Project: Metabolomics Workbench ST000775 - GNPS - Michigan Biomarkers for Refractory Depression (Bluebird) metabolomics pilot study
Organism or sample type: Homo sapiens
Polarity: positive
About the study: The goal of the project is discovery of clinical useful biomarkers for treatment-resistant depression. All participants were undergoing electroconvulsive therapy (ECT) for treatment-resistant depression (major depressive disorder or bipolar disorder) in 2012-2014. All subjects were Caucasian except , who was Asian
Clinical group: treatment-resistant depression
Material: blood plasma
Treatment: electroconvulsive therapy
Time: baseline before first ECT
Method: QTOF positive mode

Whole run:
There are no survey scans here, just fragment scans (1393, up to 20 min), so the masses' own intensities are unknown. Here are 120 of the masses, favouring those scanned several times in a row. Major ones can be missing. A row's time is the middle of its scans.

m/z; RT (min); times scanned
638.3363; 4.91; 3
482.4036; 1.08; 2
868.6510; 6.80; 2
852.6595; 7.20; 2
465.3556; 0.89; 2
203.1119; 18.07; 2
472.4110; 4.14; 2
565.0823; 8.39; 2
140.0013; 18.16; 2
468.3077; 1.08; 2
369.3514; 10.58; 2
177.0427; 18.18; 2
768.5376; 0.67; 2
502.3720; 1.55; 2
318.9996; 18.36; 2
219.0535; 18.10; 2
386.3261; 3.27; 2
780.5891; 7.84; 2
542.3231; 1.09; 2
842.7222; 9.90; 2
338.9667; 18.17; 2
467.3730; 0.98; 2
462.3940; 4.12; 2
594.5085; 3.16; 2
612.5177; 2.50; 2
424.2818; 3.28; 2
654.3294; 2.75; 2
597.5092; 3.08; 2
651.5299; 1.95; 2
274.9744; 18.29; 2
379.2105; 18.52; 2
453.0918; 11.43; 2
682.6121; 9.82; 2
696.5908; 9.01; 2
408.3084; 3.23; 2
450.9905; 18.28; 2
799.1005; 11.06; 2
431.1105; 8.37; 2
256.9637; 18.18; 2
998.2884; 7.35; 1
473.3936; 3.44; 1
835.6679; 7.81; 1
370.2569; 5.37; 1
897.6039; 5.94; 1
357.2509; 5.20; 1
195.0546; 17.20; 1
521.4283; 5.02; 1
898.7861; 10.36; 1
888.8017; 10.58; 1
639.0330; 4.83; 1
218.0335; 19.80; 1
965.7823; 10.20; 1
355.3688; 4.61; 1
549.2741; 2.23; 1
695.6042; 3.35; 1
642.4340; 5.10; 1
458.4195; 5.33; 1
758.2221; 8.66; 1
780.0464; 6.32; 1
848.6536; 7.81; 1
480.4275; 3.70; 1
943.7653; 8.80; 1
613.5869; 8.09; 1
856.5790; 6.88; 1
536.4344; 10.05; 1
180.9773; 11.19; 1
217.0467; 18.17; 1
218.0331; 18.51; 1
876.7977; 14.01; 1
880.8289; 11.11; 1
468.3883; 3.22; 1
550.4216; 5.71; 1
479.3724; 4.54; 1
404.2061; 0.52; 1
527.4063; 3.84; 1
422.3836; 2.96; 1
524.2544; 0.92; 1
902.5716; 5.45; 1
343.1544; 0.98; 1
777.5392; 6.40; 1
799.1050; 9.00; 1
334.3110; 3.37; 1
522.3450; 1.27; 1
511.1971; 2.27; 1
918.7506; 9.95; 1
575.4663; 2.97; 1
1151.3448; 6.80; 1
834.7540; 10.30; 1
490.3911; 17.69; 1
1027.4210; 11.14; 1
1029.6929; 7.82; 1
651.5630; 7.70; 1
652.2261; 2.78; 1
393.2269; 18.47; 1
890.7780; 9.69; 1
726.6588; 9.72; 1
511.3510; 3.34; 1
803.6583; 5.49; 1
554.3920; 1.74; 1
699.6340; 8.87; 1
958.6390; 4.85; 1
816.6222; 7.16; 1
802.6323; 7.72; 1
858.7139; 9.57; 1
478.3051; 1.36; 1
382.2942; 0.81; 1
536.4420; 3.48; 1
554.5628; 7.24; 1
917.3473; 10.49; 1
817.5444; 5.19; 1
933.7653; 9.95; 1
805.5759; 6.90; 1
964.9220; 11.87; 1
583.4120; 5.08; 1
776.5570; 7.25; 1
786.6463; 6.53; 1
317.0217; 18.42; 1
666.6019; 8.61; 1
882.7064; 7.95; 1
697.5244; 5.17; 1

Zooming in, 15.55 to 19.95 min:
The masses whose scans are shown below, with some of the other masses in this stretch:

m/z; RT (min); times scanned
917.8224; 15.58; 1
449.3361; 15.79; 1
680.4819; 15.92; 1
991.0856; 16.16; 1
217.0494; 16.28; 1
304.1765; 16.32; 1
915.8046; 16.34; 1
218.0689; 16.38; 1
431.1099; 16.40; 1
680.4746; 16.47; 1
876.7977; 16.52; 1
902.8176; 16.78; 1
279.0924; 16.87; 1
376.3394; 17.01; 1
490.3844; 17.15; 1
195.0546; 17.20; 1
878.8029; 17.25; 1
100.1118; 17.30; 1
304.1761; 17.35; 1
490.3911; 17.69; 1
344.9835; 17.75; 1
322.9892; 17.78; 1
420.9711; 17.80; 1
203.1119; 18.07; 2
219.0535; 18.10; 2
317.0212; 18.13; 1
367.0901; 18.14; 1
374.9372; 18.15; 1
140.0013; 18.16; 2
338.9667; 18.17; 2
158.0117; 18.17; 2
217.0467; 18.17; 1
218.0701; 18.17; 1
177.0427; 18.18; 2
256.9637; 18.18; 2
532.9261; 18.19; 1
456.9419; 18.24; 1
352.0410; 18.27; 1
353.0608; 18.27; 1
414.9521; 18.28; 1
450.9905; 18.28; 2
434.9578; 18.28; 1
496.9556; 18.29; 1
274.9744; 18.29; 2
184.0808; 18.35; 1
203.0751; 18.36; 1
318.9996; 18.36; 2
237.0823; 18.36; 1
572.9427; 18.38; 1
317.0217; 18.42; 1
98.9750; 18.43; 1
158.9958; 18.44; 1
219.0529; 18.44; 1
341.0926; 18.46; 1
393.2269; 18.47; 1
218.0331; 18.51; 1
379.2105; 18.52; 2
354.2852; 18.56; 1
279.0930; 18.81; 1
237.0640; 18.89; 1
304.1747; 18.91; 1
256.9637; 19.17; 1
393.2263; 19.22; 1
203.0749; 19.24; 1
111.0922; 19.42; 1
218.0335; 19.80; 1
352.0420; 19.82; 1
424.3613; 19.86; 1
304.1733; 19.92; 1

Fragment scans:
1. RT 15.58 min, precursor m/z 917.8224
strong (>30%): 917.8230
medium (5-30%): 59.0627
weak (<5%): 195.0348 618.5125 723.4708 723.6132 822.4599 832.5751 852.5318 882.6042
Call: Best ion formula, uncertain: C57H109N2O6+. Another ion of the same compound would help confirm this.

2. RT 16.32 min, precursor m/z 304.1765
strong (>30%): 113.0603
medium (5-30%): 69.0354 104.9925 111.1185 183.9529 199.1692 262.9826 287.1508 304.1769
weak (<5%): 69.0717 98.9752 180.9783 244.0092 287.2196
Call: Mass differences fit NH3 to 287.1508. Formula candidates: C14H26NO6+ 0.13; C14H27ClN3O2+ 0.08.

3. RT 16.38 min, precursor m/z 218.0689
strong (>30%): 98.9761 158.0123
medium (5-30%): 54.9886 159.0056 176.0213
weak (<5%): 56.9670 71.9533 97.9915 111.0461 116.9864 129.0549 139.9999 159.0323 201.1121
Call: Likely calcium adduct ion: CaC7H16NO4+. (p = 0.62)

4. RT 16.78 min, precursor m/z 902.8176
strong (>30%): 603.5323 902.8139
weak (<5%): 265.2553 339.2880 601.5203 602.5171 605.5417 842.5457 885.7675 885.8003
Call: [M+NH4]+ of TG 54:3, C57H104O6 (rule-based lipid annotation). Only the total of carbons and double bonds is known.
Peak assignments: m/z 902.8139 precursor | m/z 603.5323 C39H71O4+

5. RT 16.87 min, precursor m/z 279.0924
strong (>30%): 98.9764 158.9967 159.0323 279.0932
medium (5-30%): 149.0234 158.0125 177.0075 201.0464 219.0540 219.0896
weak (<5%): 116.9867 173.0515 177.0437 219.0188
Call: The ion is C18H16OP+. Some main peaks are unassigned, so the spectrum may be mixed.

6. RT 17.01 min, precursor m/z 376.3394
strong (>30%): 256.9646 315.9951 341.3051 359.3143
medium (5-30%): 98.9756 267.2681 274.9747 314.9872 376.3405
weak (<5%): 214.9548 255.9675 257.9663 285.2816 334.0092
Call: The ion is C21H46NO4+. Some main peaks are unassigned, so the spectrum may be mixed.

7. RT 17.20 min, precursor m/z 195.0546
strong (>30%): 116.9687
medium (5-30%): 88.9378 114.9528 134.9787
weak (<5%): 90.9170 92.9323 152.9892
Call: Likely inorganic or metal-containing ion. (p = 0.80)

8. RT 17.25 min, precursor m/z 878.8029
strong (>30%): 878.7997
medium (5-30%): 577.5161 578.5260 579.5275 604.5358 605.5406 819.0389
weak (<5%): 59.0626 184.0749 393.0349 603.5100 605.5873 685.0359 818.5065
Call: Best ion formula, uncertain: C55H106NO6+. The selected precursor is its M+2 isotope peak.

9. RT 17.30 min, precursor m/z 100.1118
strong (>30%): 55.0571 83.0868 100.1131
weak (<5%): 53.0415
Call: The ion is C6H14N+.

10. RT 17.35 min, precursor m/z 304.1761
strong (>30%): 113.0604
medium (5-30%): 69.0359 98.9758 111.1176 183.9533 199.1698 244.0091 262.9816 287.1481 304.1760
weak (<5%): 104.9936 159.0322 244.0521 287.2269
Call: Formula candidates: C14H26NO6+ 0.65. If right, neutral C14H22O6, [M+NH4]+. Under C14H26NO6+: fragment formulas: 287.1481 C14H23O6+, 199.1698 C12H23O2+, 113.0604 C6H9O2+, 111.1176 C8H15+.

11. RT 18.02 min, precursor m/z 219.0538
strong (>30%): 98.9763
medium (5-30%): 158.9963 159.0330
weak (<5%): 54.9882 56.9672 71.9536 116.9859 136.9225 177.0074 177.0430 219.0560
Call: Likely metal adduct ion. (p = 0.60)

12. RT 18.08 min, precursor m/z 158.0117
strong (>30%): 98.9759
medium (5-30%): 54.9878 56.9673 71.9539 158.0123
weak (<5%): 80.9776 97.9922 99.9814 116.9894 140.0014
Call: Likely inorganic or metal-containing ion. (p = 0.80)

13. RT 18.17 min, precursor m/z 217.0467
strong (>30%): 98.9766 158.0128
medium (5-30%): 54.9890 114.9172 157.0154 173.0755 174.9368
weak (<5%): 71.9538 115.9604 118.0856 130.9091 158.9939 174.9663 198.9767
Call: Likely calcium adduct ion: CaC4H14N2O4Na+. (p = 0.58)

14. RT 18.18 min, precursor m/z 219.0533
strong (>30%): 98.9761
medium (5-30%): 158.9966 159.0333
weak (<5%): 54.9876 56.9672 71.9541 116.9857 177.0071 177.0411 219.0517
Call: Likely metal adduct ion. (p = 0.60)

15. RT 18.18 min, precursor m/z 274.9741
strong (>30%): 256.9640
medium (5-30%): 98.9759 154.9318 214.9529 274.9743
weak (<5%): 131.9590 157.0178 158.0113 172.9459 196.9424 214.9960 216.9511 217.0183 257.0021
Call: Likely inorganic or metal-containing ion. (p = 0.80)

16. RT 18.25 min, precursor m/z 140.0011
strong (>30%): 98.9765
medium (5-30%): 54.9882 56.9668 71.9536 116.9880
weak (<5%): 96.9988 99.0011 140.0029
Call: Likely inorganic or metal-containing ion. (p = 0.80)

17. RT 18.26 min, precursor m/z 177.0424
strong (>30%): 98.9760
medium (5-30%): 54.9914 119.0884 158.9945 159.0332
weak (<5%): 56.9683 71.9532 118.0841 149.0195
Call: Likely metal adduct ion. (p = 0.84)

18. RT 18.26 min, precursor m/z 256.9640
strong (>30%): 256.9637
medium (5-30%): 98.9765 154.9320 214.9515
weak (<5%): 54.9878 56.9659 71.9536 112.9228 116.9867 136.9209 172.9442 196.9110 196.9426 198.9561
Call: Likely inorganic or metal-containing ion. (p = 0.80)

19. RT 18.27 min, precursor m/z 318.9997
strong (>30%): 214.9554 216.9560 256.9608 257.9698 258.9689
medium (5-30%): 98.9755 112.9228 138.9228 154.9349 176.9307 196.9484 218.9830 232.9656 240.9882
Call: Likely inorganic or metal-containing ion. (p = 0.80)

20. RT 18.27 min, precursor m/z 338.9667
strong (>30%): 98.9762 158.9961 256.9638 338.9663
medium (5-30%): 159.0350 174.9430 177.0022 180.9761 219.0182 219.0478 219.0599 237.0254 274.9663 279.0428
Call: Likely inorganic or metal-containing ion. (p = 0.80)

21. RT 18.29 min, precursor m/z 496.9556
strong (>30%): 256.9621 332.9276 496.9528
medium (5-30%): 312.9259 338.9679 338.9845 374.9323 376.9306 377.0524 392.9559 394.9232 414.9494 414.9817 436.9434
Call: Likely inorganic or metal-containing ion. This scan alone may not settle the call. (p = 0.66)

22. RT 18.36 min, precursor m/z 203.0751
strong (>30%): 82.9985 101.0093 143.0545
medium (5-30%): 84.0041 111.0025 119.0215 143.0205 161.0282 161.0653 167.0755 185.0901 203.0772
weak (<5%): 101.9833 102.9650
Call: Mass differences fit C2H2O to 161.0653, C2H4O2 to 143.0545.

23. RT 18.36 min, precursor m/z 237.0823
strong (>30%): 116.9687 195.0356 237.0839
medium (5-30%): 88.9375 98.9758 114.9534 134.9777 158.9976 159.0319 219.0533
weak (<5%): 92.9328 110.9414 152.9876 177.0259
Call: Likely inorganic or metal-containing ion. (p = 0.93)

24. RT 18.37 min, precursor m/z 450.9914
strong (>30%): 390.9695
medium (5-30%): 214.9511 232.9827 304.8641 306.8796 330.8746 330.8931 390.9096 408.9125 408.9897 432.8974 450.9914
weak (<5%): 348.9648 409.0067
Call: Likely inorganic or metal-containing ion. (p = 0.80)

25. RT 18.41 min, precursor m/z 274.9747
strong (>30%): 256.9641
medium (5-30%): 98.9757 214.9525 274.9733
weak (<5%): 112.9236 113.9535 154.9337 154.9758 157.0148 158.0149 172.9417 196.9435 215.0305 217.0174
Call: Likely inorganic or metal-containing ion. (p = 0.80)

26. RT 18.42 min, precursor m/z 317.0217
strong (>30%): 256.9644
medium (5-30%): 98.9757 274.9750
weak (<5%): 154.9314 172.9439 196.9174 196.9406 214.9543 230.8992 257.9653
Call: Likely inorganic or metal-containing ion. (p = 0.80)

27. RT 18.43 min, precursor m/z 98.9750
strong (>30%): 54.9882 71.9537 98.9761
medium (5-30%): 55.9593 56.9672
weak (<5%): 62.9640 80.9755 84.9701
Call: Likely inorganic or metal-containing ion. (p = 0.80)

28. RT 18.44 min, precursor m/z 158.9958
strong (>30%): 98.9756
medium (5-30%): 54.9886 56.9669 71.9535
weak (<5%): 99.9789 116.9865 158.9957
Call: Likely inorganic or metal-containing ion. (p = 0.80)

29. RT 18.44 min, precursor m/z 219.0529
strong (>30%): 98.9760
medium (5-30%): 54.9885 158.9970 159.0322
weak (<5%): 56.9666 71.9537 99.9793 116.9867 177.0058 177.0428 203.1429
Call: Likely metal adduct ion. (p = 0.60)

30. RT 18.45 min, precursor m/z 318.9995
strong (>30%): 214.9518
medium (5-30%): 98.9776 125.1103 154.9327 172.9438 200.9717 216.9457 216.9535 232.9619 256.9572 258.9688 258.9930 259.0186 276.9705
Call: Likely inorganic or metal-containing ion. (p = 0.80)

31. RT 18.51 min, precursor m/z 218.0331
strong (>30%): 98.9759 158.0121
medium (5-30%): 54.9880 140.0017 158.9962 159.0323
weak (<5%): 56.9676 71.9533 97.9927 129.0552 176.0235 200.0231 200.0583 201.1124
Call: Likely calcium adduct ion: CaC6H12NO5+. (p = 0.62)

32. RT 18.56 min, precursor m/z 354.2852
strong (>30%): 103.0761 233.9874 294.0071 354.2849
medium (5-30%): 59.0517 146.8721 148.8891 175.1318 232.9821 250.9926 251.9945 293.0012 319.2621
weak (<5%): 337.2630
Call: C17H40NO6+; most likely C17H36O6 as [M+NH4]+. No structure assigned.

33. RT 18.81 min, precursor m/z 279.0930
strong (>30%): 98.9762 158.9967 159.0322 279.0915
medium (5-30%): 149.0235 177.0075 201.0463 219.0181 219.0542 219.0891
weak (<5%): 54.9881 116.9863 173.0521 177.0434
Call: The ion is C18H16OP+. Some main peaks are unassigned, so the spectrum may be mixed.

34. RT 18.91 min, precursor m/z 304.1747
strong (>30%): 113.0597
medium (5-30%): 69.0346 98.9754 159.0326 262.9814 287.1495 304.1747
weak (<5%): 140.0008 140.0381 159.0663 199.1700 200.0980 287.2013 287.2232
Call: [M+NH4]+ of C14H22O6; a weak lead is C=C(C)C(=O)OCCOCCOCCOC(=O)C(=C)C or something close to it. (p = 0.52).
Peak assignments: m/z 304.1747 precursor | m/z 287.1495 C14H23O6+ (loss of NH3) | m/z 113.0597 C6H9O2+ | m/z 69.0346 C4H5O+
Chance of each structure for C14H22O6 [M+NH4]+: C=C(C)C(=O)OCCOCCOCCOC(=O)C(=C)C (46%) | other (54%)

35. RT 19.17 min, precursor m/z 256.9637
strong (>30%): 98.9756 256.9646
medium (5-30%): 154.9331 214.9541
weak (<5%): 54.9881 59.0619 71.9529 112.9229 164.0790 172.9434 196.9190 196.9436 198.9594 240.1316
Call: Likely inorganic or metal-containing ion. (p = 0.80)

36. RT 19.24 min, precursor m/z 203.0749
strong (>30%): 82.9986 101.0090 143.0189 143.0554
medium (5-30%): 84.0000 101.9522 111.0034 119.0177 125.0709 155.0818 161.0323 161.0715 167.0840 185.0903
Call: Mass differences fit C2H4O2 to 143.0554.

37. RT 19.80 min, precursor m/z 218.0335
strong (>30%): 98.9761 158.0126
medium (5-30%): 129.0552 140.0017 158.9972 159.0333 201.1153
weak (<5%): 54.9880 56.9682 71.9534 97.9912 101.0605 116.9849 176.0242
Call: Likely calcium adduct ion: CaC6H12NO5+. (p = 0.62)

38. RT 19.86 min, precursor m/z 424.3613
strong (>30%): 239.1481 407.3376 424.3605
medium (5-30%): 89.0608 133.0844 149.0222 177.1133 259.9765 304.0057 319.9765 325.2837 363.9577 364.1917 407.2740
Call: Mass differences fit NH3 to 407.3376. By mass alone: 89.0608 C4H9O2+.

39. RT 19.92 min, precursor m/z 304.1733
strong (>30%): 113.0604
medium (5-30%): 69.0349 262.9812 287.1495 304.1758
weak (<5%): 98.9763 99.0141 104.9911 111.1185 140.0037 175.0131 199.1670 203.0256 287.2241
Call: Formula candidates: C14H26NO6+ 0.48.

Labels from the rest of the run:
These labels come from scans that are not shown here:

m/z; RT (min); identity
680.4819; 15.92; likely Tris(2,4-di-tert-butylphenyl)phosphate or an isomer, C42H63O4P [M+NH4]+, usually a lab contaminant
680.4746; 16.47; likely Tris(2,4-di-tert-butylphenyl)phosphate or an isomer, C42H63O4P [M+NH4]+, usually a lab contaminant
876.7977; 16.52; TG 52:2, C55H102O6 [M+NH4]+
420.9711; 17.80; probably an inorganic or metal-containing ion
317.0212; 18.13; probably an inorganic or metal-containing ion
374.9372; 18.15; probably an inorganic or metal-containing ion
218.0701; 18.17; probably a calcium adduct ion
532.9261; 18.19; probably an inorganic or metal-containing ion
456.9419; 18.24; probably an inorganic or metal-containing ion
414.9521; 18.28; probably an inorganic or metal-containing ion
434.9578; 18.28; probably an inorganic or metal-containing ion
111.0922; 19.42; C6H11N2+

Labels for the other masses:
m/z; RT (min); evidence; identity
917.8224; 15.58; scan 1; tentatively C57H109N2O6+
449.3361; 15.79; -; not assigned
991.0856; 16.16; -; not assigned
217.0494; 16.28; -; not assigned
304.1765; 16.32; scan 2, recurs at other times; not assigned (perhaps background, or a peak's tail)
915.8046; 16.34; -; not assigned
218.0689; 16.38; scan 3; probably a calcium adduct ion
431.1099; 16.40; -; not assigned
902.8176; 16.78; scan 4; TG 54:3, C57H104O6 [M+NH4]+
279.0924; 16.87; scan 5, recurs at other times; probably C18H16OP+ (the spectrum may be mixed) (perhaps background, or a peak's tail)
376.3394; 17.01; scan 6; probably C21H46NO4+ (the spectrum may be mixed)
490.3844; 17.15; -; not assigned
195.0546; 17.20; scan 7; probably an inorganic or metal-containing ion
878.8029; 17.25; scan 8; perhaps an isotope peak of C55H106NO6+
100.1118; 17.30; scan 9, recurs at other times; probably C6H14N+ (perhaps background, or a peak's tail)
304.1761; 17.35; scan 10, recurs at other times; not assigned (perhaps background, or a peak's tail)
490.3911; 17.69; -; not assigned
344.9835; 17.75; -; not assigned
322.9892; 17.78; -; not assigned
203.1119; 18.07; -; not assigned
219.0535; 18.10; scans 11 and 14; probably a metal adduct ion
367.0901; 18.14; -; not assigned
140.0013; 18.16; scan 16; probably an inorganic or metal-containing ion
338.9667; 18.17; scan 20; probably an inorganic or metal-containing ion
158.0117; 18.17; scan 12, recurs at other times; probably an inorganic or metal-containing ion (perhaps background, or a peak's tail)
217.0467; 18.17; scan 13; probably a calcium adduct ion
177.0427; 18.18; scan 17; probably a metal adduct ion
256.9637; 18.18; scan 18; probably an inorganic or metal-containing ion
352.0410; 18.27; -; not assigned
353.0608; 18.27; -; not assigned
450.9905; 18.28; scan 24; probably an inorganic or metal-containing ion
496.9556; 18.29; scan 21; probably an inorganic or metal-containing ion
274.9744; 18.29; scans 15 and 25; probably an inorganic or metal-containing ion
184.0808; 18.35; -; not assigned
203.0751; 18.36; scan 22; not assigned
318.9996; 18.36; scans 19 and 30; probably an inorganic or metal-containing ion
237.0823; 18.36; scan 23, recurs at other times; probably an inorganic or metal-containing ion (perhaps background, or a peak's tail)
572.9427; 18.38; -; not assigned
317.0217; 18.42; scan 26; probably an inorganic or metal-containing ion
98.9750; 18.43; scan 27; probably an inorganic or metal-containing ion
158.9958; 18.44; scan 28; probably an inorganic or metal-containing ion
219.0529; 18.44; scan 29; probably a metal adduct ion
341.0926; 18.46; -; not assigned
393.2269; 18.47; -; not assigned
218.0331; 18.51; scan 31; probably a calcium adduct ion
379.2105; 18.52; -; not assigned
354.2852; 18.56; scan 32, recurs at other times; probably C17H36O6 [M+NH4]+ (perhaps background, or a peak's tail)
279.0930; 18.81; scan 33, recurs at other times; probably C18H16OP+ (the spectrum may be mixed) (perhaps background, or a peak's tail)
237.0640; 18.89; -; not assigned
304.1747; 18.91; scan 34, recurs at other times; tentatively C=C(C)C(=O)OCCOCCOCCOC(=O)C(=C)C or an isomer, C14H22O6 [M+NH4]+, usually a lab contaminant (perhaps background, or a peak's tail)
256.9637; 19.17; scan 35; probably an inorganic or metal-containing ion
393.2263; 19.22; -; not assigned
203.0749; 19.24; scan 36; not assigned
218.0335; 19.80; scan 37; probably a calcium adduct ion
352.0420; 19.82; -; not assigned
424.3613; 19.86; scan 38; not assigned
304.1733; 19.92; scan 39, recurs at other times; not assigned (perhaps background, or a peak's tail)